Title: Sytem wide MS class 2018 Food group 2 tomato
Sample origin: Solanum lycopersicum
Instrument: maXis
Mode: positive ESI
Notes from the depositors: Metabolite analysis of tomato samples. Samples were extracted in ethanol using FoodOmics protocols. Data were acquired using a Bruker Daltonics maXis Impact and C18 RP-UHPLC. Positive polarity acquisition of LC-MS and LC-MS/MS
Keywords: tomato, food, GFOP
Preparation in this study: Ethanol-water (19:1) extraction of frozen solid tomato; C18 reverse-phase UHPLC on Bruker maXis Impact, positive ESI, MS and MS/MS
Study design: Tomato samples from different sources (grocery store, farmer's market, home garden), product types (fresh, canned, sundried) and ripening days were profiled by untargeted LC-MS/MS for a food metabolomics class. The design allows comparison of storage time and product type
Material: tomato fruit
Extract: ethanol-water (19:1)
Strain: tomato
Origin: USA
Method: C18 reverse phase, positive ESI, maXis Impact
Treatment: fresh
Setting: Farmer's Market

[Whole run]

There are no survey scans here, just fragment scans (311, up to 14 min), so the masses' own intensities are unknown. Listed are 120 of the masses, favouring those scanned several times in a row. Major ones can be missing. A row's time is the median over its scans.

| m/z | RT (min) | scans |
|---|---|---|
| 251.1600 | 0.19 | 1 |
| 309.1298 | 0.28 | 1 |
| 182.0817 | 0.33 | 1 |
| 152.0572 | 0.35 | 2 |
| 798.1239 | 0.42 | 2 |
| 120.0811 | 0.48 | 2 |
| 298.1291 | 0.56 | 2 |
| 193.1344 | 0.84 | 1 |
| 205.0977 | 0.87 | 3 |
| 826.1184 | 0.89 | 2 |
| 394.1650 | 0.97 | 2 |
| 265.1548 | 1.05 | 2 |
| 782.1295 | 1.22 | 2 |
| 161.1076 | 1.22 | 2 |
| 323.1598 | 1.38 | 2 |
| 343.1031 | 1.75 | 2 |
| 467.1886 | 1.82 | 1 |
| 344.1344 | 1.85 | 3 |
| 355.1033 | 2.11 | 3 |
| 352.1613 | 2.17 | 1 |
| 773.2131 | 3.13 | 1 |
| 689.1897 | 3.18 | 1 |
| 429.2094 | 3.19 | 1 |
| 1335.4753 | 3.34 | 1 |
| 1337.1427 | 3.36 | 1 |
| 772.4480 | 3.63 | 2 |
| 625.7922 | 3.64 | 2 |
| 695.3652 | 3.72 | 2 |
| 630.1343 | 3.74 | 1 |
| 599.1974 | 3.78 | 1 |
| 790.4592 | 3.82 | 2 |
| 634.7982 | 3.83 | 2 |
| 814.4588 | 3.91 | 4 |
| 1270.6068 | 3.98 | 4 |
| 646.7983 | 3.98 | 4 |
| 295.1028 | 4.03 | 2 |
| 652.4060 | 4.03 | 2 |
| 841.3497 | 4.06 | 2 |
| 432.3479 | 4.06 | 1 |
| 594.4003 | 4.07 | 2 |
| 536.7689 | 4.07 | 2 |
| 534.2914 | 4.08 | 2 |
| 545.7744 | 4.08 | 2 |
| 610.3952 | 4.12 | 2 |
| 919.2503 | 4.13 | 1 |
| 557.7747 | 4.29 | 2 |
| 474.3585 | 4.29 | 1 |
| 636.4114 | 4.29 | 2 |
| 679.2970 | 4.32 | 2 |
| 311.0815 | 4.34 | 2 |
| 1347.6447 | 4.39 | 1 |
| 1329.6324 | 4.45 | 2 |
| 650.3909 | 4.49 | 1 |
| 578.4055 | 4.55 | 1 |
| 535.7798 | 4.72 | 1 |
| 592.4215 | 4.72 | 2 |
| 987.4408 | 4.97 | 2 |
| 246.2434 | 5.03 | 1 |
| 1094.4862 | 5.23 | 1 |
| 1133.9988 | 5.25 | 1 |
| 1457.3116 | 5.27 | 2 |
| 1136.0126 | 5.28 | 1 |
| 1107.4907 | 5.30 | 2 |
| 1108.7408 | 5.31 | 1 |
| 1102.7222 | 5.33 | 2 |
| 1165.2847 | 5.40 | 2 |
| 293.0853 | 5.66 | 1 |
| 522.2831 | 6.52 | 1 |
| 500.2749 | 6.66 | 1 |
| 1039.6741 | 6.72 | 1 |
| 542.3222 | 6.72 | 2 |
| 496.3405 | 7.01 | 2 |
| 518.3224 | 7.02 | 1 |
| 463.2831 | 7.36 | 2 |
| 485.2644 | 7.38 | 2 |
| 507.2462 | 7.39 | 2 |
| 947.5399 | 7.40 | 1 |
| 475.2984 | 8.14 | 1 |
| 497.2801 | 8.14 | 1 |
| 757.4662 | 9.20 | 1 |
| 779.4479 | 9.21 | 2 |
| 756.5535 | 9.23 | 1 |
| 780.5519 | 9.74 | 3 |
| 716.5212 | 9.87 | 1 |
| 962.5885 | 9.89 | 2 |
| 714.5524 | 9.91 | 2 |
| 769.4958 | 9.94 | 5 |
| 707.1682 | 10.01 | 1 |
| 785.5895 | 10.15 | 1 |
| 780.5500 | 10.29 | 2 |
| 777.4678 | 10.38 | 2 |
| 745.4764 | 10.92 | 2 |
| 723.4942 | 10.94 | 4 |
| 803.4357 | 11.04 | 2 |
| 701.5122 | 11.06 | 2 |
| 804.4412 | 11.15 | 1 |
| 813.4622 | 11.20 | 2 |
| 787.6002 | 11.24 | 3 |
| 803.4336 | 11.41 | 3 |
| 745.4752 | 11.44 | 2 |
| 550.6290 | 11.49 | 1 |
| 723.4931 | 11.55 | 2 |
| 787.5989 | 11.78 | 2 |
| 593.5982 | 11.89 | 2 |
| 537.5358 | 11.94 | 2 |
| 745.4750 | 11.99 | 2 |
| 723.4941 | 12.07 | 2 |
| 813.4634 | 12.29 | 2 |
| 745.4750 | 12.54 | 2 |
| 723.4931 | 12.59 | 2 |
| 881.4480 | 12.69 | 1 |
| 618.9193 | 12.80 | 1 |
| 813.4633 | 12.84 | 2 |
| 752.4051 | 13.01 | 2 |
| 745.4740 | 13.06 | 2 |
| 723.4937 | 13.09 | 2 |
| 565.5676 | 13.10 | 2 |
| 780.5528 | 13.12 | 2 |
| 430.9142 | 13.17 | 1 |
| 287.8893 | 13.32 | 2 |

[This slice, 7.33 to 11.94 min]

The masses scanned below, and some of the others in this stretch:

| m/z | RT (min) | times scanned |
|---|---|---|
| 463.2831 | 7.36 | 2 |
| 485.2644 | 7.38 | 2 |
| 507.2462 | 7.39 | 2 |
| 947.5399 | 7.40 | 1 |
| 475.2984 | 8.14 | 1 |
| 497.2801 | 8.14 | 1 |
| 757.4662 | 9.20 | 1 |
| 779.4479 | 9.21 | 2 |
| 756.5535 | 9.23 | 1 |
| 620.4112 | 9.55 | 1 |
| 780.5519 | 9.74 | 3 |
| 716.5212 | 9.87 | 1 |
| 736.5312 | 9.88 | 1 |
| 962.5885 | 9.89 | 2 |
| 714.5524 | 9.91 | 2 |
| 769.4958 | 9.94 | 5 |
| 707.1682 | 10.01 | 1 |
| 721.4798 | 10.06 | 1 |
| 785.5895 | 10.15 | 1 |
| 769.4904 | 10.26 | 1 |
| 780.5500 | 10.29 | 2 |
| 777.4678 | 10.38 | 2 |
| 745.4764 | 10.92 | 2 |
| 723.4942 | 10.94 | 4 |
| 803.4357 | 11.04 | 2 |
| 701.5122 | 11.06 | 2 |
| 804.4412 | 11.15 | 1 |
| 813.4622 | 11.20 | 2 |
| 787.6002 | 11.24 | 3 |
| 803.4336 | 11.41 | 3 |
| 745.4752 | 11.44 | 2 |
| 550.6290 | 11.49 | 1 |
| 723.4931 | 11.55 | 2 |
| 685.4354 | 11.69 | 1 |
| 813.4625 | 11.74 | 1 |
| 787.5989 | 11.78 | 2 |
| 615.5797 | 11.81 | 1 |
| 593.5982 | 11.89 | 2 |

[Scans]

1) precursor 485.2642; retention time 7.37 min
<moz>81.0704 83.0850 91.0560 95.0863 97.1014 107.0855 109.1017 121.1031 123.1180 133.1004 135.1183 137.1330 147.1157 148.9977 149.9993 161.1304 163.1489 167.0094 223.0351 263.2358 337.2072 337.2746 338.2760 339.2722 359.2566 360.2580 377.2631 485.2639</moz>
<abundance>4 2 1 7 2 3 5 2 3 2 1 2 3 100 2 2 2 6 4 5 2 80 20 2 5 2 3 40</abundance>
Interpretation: [M+Na]+ of C23H43O7P; a weak lead is CCCCCC=CCC=CCCCCCCCC(=O)OCC(O)COP(=O)(O)OCC or something close to it. (p = 0.52). Likely class: Glycerophospholipids.
Structure candidates for C23H43O7P [M+Na]+, most likely first:
CCCCCC=CCC=CCCCCCCCC(=O)OCC(O)COP(=O)(O)OCC 35%
CCCCCC=CCC=CCCCCCCCC(=O)OCC(O)COP(=O)(OC)OC (in silico) 7%
none of these 58%

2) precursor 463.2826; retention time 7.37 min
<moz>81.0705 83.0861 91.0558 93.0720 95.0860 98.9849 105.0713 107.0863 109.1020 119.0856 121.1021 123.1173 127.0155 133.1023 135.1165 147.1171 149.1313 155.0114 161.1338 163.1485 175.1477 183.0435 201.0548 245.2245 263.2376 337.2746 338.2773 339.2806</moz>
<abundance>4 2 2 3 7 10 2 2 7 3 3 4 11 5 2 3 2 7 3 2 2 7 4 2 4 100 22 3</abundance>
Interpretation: Appears at about the same time as scan 1, and together they fit one molecule, C23H43O7P, as [M+Na]+ there and [M+H]+ here. [M+H]+ of C23H43O7P; a weak lead is CCCCCC=CCC=CCCCCCCCC(=O)OCC(O)COP(=O)(O)OCC or something close to it. (p = 0.53). Likely class: Glycerophospholipids.
Structure candidates for C23H43O7P [M+H]+, most likely first:
CCCCCC=CCC=CCCCCCCCC(=O)OCC(O)COP(=O)(O)OCC 41%
CCCCCC=CCC=CCCCCCCCC(=O)OC(CO)COP(=O)(O)OCC (in silico) 5%
none of these 54%

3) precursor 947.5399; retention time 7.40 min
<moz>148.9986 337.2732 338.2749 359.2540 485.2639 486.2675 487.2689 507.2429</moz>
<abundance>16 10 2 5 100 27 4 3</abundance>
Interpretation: Elutes with scan 1, and the two masses fit one molecule, C23H43O7P, as [M+Na]+ there and [2M+Na]+ here. So this ion is probably C46H86NaO14P2+.

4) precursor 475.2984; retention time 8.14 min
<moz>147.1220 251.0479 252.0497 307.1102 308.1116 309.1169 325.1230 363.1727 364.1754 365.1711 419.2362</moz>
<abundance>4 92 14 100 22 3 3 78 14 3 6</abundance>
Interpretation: Likely formula C28H43O4P ([M+H]+, ion C28H44O4P+). (p = 0.90) Likely class: Organic phosphoric acids and derivatives.

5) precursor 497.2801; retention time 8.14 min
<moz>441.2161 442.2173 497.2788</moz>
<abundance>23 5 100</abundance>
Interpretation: Appears at about the same time as scan 4, and the two masses fit one molecule, C28H43O4P, as [M+H]+ there and [M+Na]+ here. So this ion is probably C28H43NaO4P+.

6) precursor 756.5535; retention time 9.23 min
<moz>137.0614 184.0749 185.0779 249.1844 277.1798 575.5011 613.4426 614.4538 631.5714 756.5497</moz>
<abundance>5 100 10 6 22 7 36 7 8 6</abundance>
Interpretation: [M+H]+ of PC 34:3, C42H78NO8P (rule-based lipid annotation).

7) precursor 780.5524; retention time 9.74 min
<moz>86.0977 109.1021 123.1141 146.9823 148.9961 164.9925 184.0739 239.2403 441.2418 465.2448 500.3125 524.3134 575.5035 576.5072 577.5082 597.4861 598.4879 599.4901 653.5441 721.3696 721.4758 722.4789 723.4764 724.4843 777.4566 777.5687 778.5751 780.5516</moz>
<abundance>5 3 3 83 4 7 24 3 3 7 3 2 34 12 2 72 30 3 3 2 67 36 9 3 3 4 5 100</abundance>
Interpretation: Likely formula C42H80NO8P ([M+Na]+, ion C42H80NNaO8P+). (p = 0.74) Likely class: Glycerophospholipids.

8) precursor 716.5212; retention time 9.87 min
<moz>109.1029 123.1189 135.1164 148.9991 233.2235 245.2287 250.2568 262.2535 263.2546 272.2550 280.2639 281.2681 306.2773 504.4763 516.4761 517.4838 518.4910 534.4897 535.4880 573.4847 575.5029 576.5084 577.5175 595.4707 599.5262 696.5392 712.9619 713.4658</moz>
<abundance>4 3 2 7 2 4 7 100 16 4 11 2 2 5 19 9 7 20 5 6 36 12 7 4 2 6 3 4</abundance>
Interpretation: PE 34:2, C39H74NO8P, [M+H]+; phosphatidylethanolamine by its class-specific fragments.

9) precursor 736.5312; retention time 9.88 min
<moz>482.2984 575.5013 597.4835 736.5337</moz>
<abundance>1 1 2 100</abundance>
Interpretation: Best ion formula, uncertain: C40H75NNaO9+. A better scan would help confirm this.

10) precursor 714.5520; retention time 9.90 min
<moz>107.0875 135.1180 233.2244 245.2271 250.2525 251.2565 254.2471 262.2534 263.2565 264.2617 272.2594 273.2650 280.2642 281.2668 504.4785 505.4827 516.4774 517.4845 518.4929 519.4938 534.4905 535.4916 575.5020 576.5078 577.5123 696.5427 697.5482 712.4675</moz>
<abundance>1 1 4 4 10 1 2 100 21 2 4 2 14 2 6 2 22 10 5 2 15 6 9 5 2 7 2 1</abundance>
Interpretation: Tentatively the lipid HexCer 34:2;O3 (C40H75NO9, [M+H]+). (p = 0.53)

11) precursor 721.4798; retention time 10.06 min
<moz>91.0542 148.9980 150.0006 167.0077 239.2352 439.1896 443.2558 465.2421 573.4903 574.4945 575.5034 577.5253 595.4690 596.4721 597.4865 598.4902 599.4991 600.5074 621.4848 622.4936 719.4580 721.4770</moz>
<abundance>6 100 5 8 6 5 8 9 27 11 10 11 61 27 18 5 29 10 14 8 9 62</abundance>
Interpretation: Likely formula C39H71O8P ([M+Na]+, ion C39H71NaO8P+). (p = 0.96) Likely class: Glycerophospholipids.

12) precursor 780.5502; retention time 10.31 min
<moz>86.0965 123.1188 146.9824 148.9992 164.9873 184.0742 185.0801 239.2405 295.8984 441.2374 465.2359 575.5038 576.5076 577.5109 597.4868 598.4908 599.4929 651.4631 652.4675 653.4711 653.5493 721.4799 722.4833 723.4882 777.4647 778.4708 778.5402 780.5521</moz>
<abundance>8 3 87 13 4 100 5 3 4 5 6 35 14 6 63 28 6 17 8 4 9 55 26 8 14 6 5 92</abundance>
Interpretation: Ion formula C42H80NNaO8P+; adduct and structure open. (p = 0.98) Likely class: Glycerophospholipids.

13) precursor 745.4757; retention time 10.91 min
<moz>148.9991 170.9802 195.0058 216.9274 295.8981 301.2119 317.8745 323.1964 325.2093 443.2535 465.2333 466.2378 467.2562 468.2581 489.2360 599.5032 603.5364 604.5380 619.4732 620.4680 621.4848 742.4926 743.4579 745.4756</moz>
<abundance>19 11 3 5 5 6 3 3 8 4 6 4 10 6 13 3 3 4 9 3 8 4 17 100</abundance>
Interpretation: Best ion formula, uncertain: C41H71NaO8P+. A better scan would help confirm this.

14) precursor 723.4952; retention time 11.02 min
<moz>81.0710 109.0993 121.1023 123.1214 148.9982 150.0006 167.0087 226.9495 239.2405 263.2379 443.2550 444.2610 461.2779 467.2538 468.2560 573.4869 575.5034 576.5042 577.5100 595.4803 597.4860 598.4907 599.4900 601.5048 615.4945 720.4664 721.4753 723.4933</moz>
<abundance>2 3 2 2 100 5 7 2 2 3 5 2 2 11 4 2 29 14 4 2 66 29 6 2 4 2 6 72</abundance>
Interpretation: [M+Na]+ of C39H73O8P; a weak lead is CCCCCC=CCC=CCCCCCCCC(=O)OCC(COP(=O)(O)OCC)OC(=O)CCCCCCCCCCCCCCC or something close to it. (p = 0.53) Likely class: Glycerophospholipids.

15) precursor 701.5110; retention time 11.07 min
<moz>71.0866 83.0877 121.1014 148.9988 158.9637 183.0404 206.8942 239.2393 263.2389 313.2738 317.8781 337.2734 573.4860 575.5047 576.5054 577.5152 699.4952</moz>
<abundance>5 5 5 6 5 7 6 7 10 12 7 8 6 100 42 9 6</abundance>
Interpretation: Likely formula C39H73O8P ([M+H]+, ion C39H74O8P+). (p = 0.96) Likely class: Glycerophospholipids.

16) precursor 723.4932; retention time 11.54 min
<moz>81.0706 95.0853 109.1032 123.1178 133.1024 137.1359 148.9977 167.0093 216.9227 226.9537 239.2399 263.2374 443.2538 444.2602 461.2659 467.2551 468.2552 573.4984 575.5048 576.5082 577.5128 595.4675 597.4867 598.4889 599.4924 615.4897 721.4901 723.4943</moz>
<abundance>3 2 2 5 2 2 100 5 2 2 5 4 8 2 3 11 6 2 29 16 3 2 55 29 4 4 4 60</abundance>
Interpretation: [M+Na]+ of C39H73O8P; a weak lead is CCCCCC=CCC=CCCCCCCCC(=O)OCC(COP(=O)(O)OCC)OC(=O)CCCCCCCCCCCCCCC or something close to it. (p = 0.53) Likely class: Glycerophospholipids.

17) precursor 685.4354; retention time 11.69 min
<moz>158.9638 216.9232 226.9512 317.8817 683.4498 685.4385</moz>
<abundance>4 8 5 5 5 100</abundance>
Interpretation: Ion formula C42H63NaO4P+; adduct and structure open. This ion alone may not settle the call.

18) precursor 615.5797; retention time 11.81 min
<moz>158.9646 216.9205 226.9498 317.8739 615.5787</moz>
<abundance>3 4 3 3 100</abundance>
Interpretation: Ion formula C38H76N2NaO2+; adduct and structure open. This ion alone may not settle the call.

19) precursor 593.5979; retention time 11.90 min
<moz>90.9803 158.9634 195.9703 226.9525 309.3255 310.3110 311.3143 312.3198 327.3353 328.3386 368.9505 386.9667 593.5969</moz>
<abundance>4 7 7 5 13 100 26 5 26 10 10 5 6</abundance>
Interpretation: [M+H]+ of C38H76N2O2; a weak lead is CCCCCCCCCCCCCCCCCC(=O)NCCNC(=O)CCCCCCCCCCCCCCCCC or something close to it. A better scan would help confirm this. (p = 0.68)

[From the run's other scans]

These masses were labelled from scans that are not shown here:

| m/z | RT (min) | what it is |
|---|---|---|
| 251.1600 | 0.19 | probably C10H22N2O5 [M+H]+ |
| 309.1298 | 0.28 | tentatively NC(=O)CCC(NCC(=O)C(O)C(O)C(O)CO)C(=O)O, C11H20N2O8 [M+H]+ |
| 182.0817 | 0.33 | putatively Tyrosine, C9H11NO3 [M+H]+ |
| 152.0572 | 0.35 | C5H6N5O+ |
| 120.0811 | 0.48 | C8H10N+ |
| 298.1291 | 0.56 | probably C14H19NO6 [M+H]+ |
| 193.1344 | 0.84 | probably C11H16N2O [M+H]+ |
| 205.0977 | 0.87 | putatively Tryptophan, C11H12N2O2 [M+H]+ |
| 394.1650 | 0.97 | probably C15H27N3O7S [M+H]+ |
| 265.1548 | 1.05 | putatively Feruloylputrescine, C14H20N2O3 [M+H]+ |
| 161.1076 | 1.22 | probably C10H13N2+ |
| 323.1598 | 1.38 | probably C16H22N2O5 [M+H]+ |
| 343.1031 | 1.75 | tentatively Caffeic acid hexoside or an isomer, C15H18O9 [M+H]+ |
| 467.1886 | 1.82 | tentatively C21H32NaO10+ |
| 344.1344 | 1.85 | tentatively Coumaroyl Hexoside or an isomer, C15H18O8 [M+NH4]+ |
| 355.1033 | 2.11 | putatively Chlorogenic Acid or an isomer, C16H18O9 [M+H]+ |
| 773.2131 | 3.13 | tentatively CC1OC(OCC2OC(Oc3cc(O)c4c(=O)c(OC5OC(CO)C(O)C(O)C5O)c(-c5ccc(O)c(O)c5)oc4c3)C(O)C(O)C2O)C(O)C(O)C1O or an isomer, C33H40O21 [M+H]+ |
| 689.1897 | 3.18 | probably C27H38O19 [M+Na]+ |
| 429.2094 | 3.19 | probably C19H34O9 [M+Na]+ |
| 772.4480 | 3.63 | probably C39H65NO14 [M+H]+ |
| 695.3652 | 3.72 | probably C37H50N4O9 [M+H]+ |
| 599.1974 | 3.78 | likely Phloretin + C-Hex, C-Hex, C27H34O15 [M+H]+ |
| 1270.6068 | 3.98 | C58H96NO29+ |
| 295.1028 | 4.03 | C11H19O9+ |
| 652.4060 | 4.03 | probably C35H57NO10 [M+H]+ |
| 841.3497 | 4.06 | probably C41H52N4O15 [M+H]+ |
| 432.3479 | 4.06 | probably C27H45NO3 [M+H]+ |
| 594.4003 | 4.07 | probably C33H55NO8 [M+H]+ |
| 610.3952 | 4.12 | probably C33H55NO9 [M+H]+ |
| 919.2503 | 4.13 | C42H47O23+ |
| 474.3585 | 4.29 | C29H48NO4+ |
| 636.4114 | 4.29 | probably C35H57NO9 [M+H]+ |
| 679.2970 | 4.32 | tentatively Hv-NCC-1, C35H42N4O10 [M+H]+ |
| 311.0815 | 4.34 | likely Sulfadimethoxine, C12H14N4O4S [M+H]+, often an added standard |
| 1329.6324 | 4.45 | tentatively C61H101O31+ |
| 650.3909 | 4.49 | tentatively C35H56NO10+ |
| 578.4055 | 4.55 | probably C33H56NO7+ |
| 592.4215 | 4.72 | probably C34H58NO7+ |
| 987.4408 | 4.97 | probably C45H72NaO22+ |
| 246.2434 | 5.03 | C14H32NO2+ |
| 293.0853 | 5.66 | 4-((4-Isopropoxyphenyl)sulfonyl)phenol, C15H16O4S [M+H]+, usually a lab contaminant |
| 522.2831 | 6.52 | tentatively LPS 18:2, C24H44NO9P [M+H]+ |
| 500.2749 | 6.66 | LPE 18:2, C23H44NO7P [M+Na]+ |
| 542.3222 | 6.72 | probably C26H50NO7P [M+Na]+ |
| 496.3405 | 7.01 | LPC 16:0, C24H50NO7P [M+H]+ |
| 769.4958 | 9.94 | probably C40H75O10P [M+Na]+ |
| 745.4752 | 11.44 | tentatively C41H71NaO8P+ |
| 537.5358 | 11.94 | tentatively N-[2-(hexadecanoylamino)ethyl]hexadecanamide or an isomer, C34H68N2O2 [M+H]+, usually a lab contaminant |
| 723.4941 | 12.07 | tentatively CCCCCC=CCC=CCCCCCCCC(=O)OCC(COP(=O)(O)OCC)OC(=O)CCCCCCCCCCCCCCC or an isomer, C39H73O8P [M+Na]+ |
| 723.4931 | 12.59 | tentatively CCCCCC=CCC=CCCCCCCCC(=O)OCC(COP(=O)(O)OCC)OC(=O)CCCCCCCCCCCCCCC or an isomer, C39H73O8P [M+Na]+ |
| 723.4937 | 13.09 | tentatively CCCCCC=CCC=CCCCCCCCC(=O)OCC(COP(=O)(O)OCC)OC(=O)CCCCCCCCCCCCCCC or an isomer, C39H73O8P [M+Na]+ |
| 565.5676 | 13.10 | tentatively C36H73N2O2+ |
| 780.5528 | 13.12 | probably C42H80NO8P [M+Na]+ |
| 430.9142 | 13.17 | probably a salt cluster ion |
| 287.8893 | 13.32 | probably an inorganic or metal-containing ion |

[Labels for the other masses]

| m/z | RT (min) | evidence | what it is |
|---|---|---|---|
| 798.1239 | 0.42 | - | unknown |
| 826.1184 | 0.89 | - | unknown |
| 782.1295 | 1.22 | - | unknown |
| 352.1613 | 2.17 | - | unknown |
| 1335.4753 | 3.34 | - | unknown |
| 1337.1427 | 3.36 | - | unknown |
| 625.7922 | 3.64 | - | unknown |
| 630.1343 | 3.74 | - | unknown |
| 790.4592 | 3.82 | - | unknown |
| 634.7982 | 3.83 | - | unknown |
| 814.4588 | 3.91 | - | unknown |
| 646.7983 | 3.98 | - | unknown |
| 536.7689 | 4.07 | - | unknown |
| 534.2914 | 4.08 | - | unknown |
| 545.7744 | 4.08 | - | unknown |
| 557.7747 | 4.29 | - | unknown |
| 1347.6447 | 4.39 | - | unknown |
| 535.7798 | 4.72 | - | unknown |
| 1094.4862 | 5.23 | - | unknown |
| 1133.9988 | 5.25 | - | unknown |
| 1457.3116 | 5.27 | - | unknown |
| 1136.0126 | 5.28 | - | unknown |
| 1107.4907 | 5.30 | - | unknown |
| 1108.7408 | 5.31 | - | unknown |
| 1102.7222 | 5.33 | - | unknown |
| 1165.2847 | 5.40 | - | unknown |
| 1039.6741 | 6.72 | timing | probably [2M+H]+ of the molecule that gives 542.3222 (C26H50NO7P) |
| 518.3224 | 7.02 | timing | probably [M+Na]+ of the molecule that gives 496.3405 (LPC 16:0) |
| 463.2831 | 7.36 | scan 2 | tentatively CCCCCC=CCC=CCCCCCCCC(=O)OCC(O)COP(=O)(O)OCC or an isomer, C23H43O7P [M+H]+ |
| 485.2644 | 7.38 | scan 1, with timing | probably [M+Na]+ of the molecule that gives 463.2831 (tentatively CCCCCC=CCC=CCCCCCCCC(=O)OCC(O)COP(=O)(O)OCC or an isomer) |
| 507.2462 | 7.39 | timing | probably [M+2Na-H]+ of the molecule that gives 463.2831 (tentatively CCCCCC=CCC=CCCCCCCCC(=O)OCC(O)COP(=O)(O)OCC or an isomer) |
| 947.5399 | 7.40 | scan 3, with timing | probably [2M+Na]+ of the molecule that gives 463.2831 (tentatively CCCCCC=CCC=CCCCCCCCC(=O)OCC(O)COP(=O)(O)OCC or an isomer) |
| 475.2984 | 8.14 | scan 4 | probably C28H43O4P [M+H]+ |
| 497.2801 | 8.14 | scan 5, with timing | probably [M+Na]+ of the molecule that gives 475.2984 (C28H43O4P) |
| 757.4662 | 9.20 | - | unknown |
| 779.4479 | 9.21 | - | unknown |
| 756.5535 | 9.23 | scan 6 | PC 34:3, C42H78NO8P [M+H]+ |
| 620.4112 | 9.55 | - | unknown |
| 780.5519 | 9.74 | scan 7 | probably C42H80NO8P [M+Na]+ |
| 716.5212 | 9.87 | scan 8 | PE 34:2, C39H74NO8P [M+H]+ |
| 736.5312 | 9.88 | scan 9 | tentatively C40H75NNaO9+ |
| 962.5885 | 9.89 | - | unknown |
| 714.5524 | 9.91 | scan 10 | tentatively HexCer 34:2;O3, C40H75NO9 [M+H]+ |
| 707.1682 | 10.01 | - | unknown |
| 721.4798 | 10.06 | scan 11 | probably C39H71O8P [M+Na]+ |
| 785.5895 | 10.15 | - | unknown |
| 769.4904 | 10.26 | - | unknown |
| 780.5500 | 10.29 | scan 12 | C42H80NNaO8P+ |
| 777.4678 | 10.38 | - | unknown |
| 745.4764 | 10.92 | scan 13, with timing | tentatively C41H71NaO8P+, though it may just be [M+2Na-H]+ of the molecule that gives 723.4942 (C39H73O8P) |
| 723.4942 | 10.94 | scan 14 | tentatively CCCCCC=CCC=CCCCCCCCC(=O)OCC(COP(=O)(O)OCC)OC(=O)CCCCCCCCCCCCCCC or an isomer, C39H73O8P [M+Na]+ |
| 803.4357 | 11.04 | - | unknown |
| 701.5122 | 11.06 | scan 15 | probably C39H73O8P [M+H]+ |
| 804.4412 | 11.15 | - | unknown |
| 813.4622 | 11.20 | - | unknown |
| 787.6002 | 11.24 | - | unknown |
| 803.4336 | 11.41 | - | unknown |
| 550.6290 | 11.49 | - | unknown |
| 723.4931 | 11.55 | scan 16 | tentatively CCCCCC=CCC=CCCCCCCCC(=O)OCC(COP(=O)(O)OCC)OC(=O)CCCCCCCCCCCCCCC or an isomer, C39H73O8P [M+Na]+ |
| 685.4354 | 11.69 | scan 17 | probably C42H63NaO4P+ |
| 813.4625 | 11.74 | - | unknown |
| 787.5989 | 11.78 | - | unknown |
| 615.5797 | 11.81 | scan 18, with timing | probably [M+Na]+ of the molecule that gives 593.5982 (C38H76N2O2), usually a lab contaminant |
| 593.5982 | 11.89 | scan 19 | tentatively CCCCCCCCCCCCCCCCCC(=O)NCCNC(=O)CCCCCCCCCCCCCCCCC or an isomer, C38H76N2O2 [M+H]+, usually a lab contaminant |
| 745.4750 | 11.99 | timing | probably [M+2Na-H]+ of the molecule that gives 723.4941 (C39H73O8P) |
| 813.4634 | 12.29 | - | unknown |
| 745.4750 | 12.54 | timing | probably [M+2Na-H]+ of the molecule that gives 723.4931 (C39H73O8P) |
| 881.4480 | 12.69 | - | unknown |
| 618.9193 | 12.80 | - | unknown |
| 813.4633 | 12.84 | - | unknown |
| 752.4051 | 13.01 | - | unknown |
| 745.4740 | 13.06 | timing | probably [M+2Na-H]+ of the molecule that gives 723.4937 (C39H73O8P) |

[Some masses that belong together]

- At 6.72 min, 2 masses probably come from one molecule, C26H50NO7P: 542.3222 [M+Na]+ and 1039.6741 [2M+H]+.
- At 7.01 min, 2 masses probably come from one molecule, LPC 16:0 (C24H50NO7P): 496.3405 [M+H]+ and 518.3224 [M+Na]+.
- At 7.36 min, 4 masses probably come from one molecule, tentatively CCCCCC=CCC=CCCCCCCCC(=O)OCC(O)COP(=O)(O)OCC or an isomer (C23H43O7P): 463.2831 [M+H]+, 485.2644 [M+Na]+, 507.2462 [M+2Na-H]+ and 947.5399 [2M+Na]+.
- At 8.14 min, 2 masses probably come from one molecule, C28H43O4P: 475.2984 [M+H]+ and 497.2801 [M+Na]+.
- At 11.89 min, 2 masses probably come from one molecule, tentatively CCCCCCCCCCCCCCCCCC(=O)NCCNC(=O)CCCCCCCCCCCCCCCCC or an isomer (C38H76N2O2), usually a lab contaminant: 593.5982 [M+H]+ and 615.5797 [M+Na]+.
- At 12.07 min, 2 masses probably come from one molecule, tentatively CCCCCC=CCC=CCCCCCCCC(=O)OCC(COP(=O)(O)OCC)OC(=O)CCCCCCCCCCCCCCC or an isomer (C39H73O8P): 723.4941 [M+Na]+ and 745.4750 [M+2Na-H]+.
- At 12.59 min, 2 masses probably come from one molecule, tentatively CCCCCC=CCC=CCCCCCCCC(=O)OCC(COP(=O)(O)OCC)OC(=O)CCCCCCCCCCCCCCC or an isomer (C39H73O8P): 723.4931 [M+Na]+ and 745.4750 [M+2Na-H]+.
- At 13.09 min, 2 masses probably come from one molecule, tentatively CCCCCC=CCC=CCCCCCCCC(=O)OCC(COP(=O)(O)OCC)OC(=O)CCCCCCCCCCCCCCC or an isomer (C39H73O8P): 723.4937 [M+Na]+ and 745.4740 [M+2Na-H]+.